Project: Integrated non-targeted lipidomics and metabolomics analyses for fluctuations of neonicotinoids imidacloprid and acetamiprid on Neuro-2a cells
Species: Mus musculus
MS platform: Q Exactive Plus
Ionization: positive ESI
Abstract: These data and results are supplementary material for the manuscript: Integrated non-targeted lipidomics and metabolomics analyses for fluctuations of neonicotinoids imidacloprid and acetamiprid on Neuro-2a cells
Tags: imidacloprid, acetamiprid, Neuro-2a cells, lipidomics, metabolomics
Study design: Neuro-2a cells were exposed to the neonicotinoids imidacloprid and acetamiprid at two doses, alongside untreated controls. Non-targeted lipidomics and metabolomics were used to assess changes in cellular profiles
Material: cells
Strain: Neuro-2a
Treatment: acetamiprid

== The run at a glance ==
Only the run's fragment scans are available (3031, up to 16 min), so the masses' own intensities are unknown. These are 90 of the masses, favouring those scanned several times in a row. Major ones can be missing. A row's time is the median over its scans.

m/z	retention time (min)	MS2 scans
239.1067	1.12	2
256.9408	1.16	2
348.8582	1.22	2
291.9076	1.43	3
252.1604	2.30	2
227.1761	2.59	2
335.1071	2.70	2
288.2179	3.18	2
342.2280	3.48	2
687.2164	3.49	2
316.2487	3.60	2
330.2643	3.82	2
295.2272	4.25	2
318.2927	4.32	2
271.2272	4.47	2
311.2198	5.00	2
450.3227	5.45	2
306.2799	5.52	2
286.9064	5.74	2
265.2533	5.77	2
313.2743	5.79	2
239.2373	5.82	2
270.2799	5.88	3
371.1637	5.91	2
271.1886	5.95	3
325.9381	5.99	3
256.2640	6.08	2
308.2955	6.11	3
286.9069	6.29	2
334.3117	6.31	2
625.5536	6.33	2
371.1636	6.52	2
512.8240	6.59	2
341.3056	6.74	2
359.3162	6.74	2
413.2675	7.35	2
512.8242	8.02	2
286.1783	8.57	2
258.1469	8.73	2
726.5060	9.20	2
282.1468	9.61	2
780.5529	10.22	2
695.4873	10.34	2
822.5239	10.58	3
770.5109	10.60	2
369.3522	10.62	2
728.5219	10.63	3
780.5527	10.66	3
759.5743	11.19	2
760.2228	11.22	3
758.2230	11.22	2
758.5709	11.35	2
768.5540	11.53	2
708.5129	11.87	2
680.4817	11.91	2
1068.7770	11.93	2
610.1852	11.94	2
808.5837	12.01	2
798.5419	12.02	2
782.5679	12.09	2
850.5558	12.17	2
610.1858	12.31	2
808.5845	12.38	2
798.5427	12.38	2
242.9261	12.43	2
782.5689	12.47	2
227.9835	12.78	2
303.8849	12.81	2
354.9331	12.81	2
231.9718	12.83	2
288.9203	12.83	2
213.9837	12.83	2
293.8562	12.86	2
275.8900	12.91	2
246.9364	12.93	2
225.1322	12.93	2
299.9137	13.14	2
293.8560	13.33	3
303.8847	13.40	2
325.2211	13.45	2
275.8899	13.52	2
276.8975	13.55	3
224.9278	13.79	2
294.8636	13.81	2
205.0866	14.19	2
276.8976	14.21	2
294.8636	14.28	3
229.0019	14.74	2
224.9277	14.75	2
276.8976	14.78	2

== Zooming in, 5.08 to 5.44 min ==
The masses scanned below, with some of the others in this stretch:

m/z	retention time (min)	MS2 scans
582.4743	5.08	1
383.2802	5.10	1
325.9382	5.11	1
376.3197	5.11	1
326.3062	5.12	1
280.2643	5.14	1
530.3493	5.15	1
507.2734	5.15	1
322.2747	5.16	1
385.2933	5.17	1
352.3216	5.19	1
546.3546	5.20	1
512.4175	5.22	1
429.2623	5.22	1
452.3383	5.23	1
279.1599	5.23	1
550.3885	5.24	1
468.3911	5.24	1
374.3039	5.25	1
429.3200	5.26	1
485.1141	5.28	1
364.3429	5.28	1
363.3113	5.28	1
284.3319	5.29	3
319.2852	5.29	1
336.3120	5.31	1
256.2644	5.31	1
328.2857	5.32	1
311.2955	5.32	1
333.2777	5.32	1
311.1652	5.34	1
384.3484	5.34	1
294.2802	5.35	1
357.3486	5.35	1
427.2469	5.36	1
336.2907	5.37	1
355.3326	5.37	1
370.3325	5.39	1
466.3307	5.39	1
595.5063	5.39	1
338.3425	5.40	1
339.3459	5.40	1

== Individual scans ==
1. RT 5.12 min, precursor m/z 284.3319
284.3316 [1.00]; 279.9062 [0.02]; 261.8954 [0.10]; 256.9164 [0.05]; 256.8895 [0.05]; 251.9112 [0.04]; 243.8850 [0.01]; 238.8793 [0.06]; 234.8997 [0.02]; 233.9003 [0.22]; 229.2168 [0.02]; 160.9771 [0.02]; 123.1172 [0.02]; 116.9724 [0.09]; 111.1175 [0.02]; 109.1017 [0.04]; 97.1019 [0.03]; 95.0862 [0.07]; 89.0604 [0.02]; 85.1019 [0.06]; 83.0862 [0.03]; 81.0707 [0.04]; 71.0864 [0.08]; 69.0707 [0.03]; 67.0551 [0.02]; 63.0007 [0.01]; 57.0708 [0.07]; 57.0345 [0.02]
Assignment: Reads as inorganic or metal-containing ion. This scan alone may not settle the call.

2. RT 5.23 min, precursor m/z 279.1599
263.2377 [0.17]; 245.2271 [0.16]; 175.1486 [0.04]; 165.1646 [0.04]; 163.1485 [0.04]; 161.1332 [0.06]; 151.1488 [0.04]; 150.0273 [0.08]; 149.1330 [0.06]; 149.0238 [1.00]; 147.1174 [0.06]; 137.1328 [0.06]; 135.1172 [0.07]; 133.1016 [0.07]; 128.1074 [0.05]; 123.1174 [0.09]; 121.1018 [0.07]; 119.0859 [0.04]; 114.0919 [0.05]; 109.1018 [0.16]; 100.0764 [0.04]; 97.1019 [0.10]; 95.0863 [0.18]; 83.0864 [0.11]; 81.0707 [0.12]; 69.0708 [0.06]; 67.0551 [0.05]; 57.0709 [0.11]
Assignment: Assigned product ions: 149.0238 C8H5O3+, 109.1018 C8H13+, 95.0863 C7H11+. C16H23O4+; most likely C16H22O4 as [M+H]+. No structure assigned.
Possible structures for C16H22O4 [M+H]+ (probability): 20% Dibutyl phthalate, CCCCOC(=O)c1ccccc1C(=O)OCCCC | 6% Diisobutyl phthalate, CC(C)COC(=O)c1ccccc1C(=O)OCC(C)C | 74% not listed

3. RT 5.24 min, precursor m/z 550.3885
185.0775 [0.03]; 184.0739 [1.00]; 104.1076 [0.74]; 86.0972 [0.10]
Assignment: Fragment formulas: 184.0739 C5H15NO4P+, 104.1076 C5H14NO+. LPC 20:1, C28H56NO7P, [M+H]+; lysophosphatidylcholine by its class-specific fragments.

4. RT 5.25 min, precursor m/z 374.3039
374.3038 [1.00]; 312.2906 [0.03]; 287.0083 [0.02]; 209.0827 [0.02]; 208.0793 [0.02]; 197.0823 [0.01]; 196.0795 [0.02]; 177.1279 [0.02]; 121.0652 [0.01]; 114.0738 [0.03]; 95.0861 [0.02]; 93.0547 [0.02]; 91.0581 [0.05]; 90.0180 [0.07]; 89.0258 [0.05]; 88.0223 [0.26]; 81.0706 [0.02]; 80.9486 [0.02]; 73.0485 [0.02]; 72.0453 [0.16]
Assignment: Ion formula C22H41NNaO2+; adduct and structure open. Another ion of the same compound would help confirm this.

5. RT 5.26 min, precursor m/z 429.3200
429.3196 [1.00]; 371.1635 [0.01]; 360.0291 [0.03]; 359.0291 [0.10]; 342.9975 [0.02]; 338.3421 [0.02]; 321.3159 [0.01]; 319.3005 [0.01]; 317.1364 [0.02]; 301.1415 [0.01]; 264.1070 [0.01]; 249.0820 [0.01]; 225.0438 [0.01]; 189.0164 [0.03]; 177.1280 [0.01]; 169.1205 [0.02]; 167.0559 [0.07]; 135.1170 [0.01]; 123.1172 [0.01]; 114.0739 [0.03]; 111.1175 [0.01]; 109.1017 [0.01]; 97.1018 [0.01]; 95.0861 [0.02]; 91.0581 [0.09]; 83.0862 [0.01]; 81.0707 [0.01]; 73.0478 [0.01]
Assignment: Tentative composition C22H46NaO6+. Another ion of the same compound would help confirm this.

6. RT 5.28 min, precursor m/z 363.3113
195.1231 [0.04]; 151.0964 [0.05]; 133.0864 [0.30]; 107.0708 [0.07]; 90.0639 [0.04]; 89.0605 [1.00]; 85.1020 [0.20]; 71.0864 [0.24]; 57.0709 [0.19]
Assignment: Peaks explained: 195.1231 C8H19O5+, 151.0964 C6H15O4+, 107.0708 C4H11O3+, 85.1020 C6H13+, 71.0864 C5H11+, 57.0709 C4H9+. [M+H]+ of C20H42O5. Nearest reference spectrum 3,6,9,12-Tetraoxatetracosan-1-ol, CCCCCCCCCCCCOCCOCCOCCOCCO; the fit is partial, so an isomer is as likely. The spectrum does not place double bonds or branches.

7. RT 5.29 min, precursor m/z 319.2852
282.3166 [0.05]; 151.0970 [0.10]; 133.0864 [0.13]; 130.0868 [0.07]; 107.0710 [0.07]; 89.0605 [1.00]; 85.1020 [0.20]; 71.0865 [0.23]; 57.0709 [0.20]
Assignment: C18H38O4, seen as [M+H]+. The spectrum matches Triethylene Glycol Monododecyl Ether, CCCCCCCCCCCCOCCOCCOCCO (MSI level 2). Branching and double-bond position are not determined by this spectrum.

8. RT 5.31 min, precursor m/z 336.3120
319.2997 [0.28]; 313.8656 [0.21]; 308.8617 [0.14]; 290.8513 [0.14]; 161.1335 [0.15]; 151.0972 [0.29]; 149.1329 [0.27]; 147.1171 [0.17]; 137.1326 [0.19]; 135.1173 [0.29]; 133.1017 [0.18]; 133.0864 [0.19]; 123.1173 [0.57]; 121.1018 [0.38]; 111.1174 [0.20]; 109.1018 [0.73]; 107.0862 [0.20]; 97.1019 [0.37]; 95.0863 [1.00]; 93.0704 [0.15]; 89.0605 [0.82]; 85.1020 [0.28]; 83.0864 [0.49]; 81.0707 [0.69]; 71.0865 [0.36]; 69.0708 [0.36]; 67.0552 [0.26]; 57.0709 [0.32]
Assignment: Elutes with scan 7, and together they fit one molecule, C18H38O4, as [M+H]+ there and [M+NH4]+ here. [M+NH4]+ of C18H38O4; probably Triethylene Glycol Monododecyl Ether, CCCCCCCCCCCCOCCOCCOCCO or a near isomer.

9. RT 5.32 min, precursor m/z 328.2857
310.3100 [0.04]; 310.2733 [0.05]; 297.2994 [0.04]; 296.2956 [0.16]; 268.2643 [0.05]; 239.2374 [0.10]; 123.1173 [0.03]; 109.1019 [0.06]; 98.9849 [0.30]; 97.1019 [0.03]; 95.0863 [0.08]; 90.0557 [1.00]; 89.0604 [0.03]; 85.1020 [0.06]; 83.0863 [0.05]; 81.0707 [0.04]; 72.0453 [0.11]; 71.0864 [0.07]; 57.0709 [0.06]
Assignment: C19H38NO3+; most likely C19H37NO3 as [M+H]+. No structure assigned.
Possible structures for C19H37NO3 [M+H]+ (probability): 10% Ala-C16:0, CCCCCCCCCCCCCCCC(=O)NC(C)C(=O)O | 90% not listed

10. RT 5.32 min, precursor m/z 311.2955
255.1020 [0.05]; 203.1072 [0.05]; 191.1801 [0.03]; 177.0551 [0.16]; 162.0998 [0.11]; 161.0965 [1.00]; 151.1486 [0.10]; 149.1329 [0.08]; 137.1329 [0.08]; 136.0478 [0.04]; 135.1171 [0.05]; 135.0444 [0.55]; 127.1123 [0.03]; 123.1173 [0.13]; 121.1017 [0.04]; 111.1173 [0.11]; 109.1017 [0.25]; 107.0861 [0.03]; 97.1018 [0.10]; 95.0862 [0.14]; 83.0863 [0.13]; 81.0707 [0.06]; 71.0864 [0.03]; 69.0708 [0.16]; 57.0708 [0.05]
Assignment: C20H39O2+; most likely C20H38O2 as [M+H]+. No structure assigned.

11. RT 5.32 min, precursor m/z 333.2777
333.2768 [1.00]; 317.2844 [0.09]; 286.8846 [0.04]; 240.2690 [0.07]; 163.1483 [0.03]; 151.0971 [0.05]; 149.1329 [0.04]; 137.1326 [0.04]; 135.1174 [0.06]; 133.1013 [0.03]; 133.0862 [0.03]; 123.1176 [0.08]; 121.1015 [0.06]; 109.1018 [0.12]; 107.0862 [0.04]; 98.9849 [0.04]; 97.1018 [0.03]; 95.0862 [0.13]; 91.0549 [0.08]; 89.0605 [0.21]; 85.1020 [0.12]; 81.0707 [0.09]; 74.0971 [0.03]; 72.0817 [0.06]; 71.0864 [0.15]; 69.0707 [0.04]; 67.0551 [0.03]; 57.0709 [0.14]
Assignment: Elutes with scan 10, and the two masses fit one molecule, C20H38O2, as [M+H]+ there and [M+Na]+ here. The ion is then C20H38NaO2+.

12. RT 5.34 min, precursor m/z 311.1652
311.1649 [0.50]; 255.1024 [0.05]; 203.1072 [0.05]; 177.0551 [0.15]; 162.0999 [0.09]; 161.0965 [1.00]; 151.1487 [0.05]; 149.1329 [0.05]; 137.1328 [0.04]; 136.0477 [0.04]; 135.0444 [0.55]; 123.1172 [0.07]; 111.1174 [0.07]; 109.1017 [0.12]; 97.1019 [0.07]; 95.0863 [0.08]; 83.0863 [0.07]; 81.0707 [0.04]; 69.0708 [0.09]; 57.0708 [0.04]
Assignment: Peaks explained: 177.0551 C10H9O3+, 161.0965 C11H13O+, 135.0444 C8H7O2+. Level 3: C20H22O3 | [M+H]+ | Avobenzone or isomer | COc1ccc(C(=O)CC(=O)c2ccc(C(C)(C)C)cc2)cc1

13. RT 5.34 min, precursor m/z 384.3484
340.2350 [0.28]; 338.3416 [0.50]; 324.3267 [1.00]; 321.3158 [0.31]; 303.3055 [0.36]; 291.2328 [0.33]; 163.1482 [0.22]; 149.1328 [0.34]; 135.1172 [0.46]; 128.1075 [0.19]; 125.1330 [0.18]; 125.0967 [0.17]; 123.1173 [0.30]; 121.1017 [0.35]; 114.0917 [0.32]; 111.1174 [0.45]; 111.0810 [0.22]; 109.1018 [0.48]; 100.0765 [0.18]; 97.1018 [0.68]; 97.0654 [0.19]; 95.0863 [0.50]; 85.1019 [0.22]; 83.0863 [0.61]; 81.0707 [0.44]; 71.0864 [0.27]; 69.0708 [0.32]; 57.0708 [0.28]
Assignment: C23H46NO3+; most likely C23H45NO3 as [M+H]+. No structure assigned.
Possible structures for C23H45NO3 [M+H]+ (probability): 14% 23-amino-23-oxotricosanoic acid, NC(=O)CCCCCCCCCCCCCCCCCCCCCC(=O)O | 86% not listed

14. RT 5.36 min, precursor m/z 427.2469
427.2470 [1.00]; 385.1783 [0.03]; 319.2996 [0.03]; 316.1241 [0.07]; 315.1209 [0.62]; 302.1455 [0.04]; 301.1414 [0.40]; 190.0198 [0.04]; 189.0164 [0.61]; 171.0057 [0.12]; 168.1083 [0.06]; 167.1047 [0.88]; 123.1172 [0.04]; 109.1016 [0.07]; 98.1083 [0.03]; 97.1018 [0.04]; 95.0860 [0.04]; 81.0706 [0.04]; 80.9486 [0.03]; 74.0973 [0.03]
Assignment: C24H36NaO5+; most likely C24H36O5 as [M+Na]+. No structure assigned. Likely class: Benzene and substituted derivatives.
Possible structures for C24H36O5 [M+Na]+ (probability): 8% CCCCC(CC)COC(=O)c1ccccc1C(=O)OCC(CC)CCC(C)=O (in silico) | 5% 2-O-octanoyl 1-O-octyl benzene-1,2-dicarboxylate, CCCCCCCCOC(=O)c1ccccc1C(=O)OC(=O)CCCCCCC | 87% not listed

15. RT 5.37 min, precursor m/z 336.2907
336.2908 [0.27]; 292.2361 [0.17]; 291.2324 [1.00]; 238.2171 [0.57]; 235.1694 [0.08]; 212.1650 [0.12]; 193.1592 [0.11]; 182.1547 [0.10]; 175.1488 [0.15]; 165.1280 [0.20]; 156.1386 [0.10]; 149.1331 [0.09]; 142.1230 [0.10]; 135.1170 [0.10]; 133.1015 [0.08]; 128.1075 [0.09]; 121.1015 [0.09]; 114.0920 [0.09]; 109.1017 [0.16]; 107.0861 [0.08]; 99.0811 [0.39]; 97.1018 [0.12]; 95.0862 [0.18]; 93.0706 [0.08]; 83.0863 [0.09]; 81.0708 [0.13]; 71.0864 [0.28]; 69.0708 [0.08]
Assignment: C21H38NO2+; most likely C21H37NO2 as [M+H]+. No structure assigned.

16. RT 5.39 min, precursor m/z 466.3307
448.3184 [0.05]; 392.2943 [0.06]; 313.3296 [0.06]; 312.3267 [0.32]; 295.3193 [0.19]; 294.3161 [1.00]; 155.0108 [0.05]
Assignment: C23H49NO6P+; most likely C23H48NO6P as [M+H]+. No structure assigned.
Possible structures for C23H48NO6P [M+H]+ (probability): 9% CCCCCCCCC=CCCCCCCCCNCCOP(=O)(O)OCC(O)CO (in silico) | 91% not listed

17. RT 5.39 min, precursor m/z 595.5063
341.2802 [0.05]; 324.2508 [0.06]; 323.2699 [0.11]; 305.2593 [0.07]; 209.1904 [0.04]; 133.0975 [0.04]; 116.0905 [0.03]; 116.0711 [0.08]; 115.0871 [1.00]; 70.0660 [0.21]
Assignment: Peaks explained: 115.0871 C5H11N2O+, 70.0660 C4H8N+. C35H67N2O5+; most likely C35H66N2O5 as [M+H]+. No structure assigned. Likely class: Carboxylic acids and derivatives.
Possible structures for C35H66N2O5 [M+H]+ (probability): 45% CCCCCCC=CCCCCCCCC(=O)OC(CCCCCC)CCCCCCC(=O)NC(CCCN)C(=O)O | 7% CCCCC=CCCCCCCCC(=O)OC(CCCCCCCC)CCCCCCC(=O)NC(CCCN)C(=O)O | 48% not listed

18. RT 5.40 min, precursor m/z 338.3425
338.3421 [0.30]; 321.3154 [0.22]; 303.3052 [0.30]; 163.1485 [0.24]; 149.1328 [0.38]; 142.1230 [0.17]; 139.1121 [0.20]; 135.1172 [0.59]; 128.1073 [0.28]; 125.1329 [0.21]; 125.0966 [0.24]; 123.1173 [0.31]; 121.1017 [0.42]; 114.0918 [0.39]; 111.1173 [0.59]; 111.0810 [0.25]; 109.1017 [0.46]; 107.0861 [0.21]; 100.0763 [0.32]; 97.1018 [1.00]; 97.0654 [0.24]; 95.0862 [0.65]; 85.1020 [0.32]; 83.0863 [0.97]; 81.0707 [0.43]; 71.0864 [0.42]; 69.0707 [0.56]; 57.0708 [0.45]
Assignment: [M+H]+ of FA 22:1 amide, C22H43NO; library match, given at the level the spectrum supports.

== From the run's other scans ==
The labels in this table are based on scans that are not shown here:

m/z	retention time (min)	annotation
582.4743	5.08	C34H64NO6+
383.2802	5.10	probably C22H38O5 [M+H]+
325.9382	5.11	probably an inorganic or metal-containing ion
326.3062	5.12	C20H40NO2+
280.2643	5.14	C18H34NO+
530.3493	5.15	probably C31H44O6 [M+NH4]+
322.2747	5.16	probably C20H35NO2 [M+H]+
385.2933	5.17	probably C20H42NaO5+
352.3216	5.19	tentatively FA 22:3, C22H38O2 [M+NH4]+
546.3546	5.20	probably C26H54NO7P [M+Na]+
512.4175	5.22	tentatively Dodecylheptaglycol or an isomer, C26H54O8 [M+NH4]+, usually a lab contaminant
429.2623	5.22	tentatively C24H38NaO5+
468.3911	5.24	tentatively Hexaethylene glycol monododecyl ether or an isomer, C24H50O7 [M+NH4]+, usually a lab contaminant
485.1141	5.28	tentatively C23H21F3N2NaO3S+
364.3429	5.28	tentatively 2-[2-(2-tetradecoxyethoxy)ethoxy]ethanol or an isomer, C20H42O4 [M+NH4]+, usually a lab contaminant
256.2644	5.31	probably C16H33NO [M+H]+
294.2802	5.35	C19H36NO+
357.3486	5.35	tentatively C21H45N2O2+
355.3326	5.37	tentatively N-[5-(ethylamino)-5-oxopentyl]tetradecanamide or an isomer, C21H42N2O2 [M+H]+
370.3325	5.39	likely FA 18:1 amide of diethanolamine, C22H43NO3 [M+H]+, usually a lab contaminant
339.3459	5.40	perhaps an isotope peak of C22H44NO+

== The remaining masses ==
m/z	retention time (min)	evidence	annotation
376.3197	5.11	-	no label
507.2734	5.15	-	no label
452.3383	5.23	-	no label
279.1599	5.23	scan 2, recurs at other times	probably C16H22O4 [M+H]+ (perhaps background, or a peak's tail)
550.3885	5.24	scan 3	LPC 20:1, C28H56NO7P [M+H]+
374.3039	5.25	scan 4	probably C22H41NNaO2+
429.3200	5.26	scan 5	tentatively C22H46NaO6+
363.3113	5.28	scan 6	tentatively 3,6,9,12-Tetraoxatetracosan-1-ol or an isomer, C20H42O5 [M+H]+, usually a lab contaminant
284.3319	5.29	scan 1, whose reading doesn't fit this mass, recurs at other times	no label (perhaps background, or a peak's tail)
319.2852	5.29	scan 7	putatively Triethylene Glycol Monododecyl Ether or an isomer, C18H38O4 [M+H]+, usually a lab contaminant
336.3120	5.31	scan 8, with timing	probably [M+NH4]+ of the molecule that gives 319.2852 (putatively Triethylene Glycol Monododecyl Ether or an isomer), usually a lab contaminant
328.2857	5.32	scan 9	probably C19H37NO3 [M+H]+
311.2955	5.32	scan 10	probably C20H38O2 [M+H]+
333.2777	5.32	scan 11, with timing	probably [M+Na]+ of the molecule that gives 311.2955 (C20H38O2)
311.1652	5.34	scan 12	tentatively Avobenzone or an isomer, C20H22O3 [M+H]+
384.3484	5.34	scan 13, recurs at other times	probably C23H45NO3 [M+H]+ (perhaps background, or a peak's tail)
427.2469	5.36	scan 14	probably C24H36O5 [M+Na]+
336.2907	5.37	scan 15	probably C21H37NO2 [M+H]+
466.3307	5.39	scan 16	probably C23H48NO6P [M+H]+
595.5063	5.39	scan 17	probably C35H66N2O5 [M+H]+
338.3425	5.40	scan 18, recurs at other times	putatively FA 22:1 amide, C22H43NO [M+H]+, usually a lab contaminant (perhaps background, or a peak's tail)

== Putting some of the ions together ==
- At 5.29 min, 2 masses probably come from one molecule, putatively Triethylene Glycol Monododecyl Ether or an isomer (C18H38O4), usually a lab contaminant: 319.2852 [M+H]+ and 336.3120 [M+NH4]+.
- At 5.32 min, 2 masses probably come from one molecule, C20H38O2: 311.2955 [M+H]+ and 333.2777 [M+Na]+.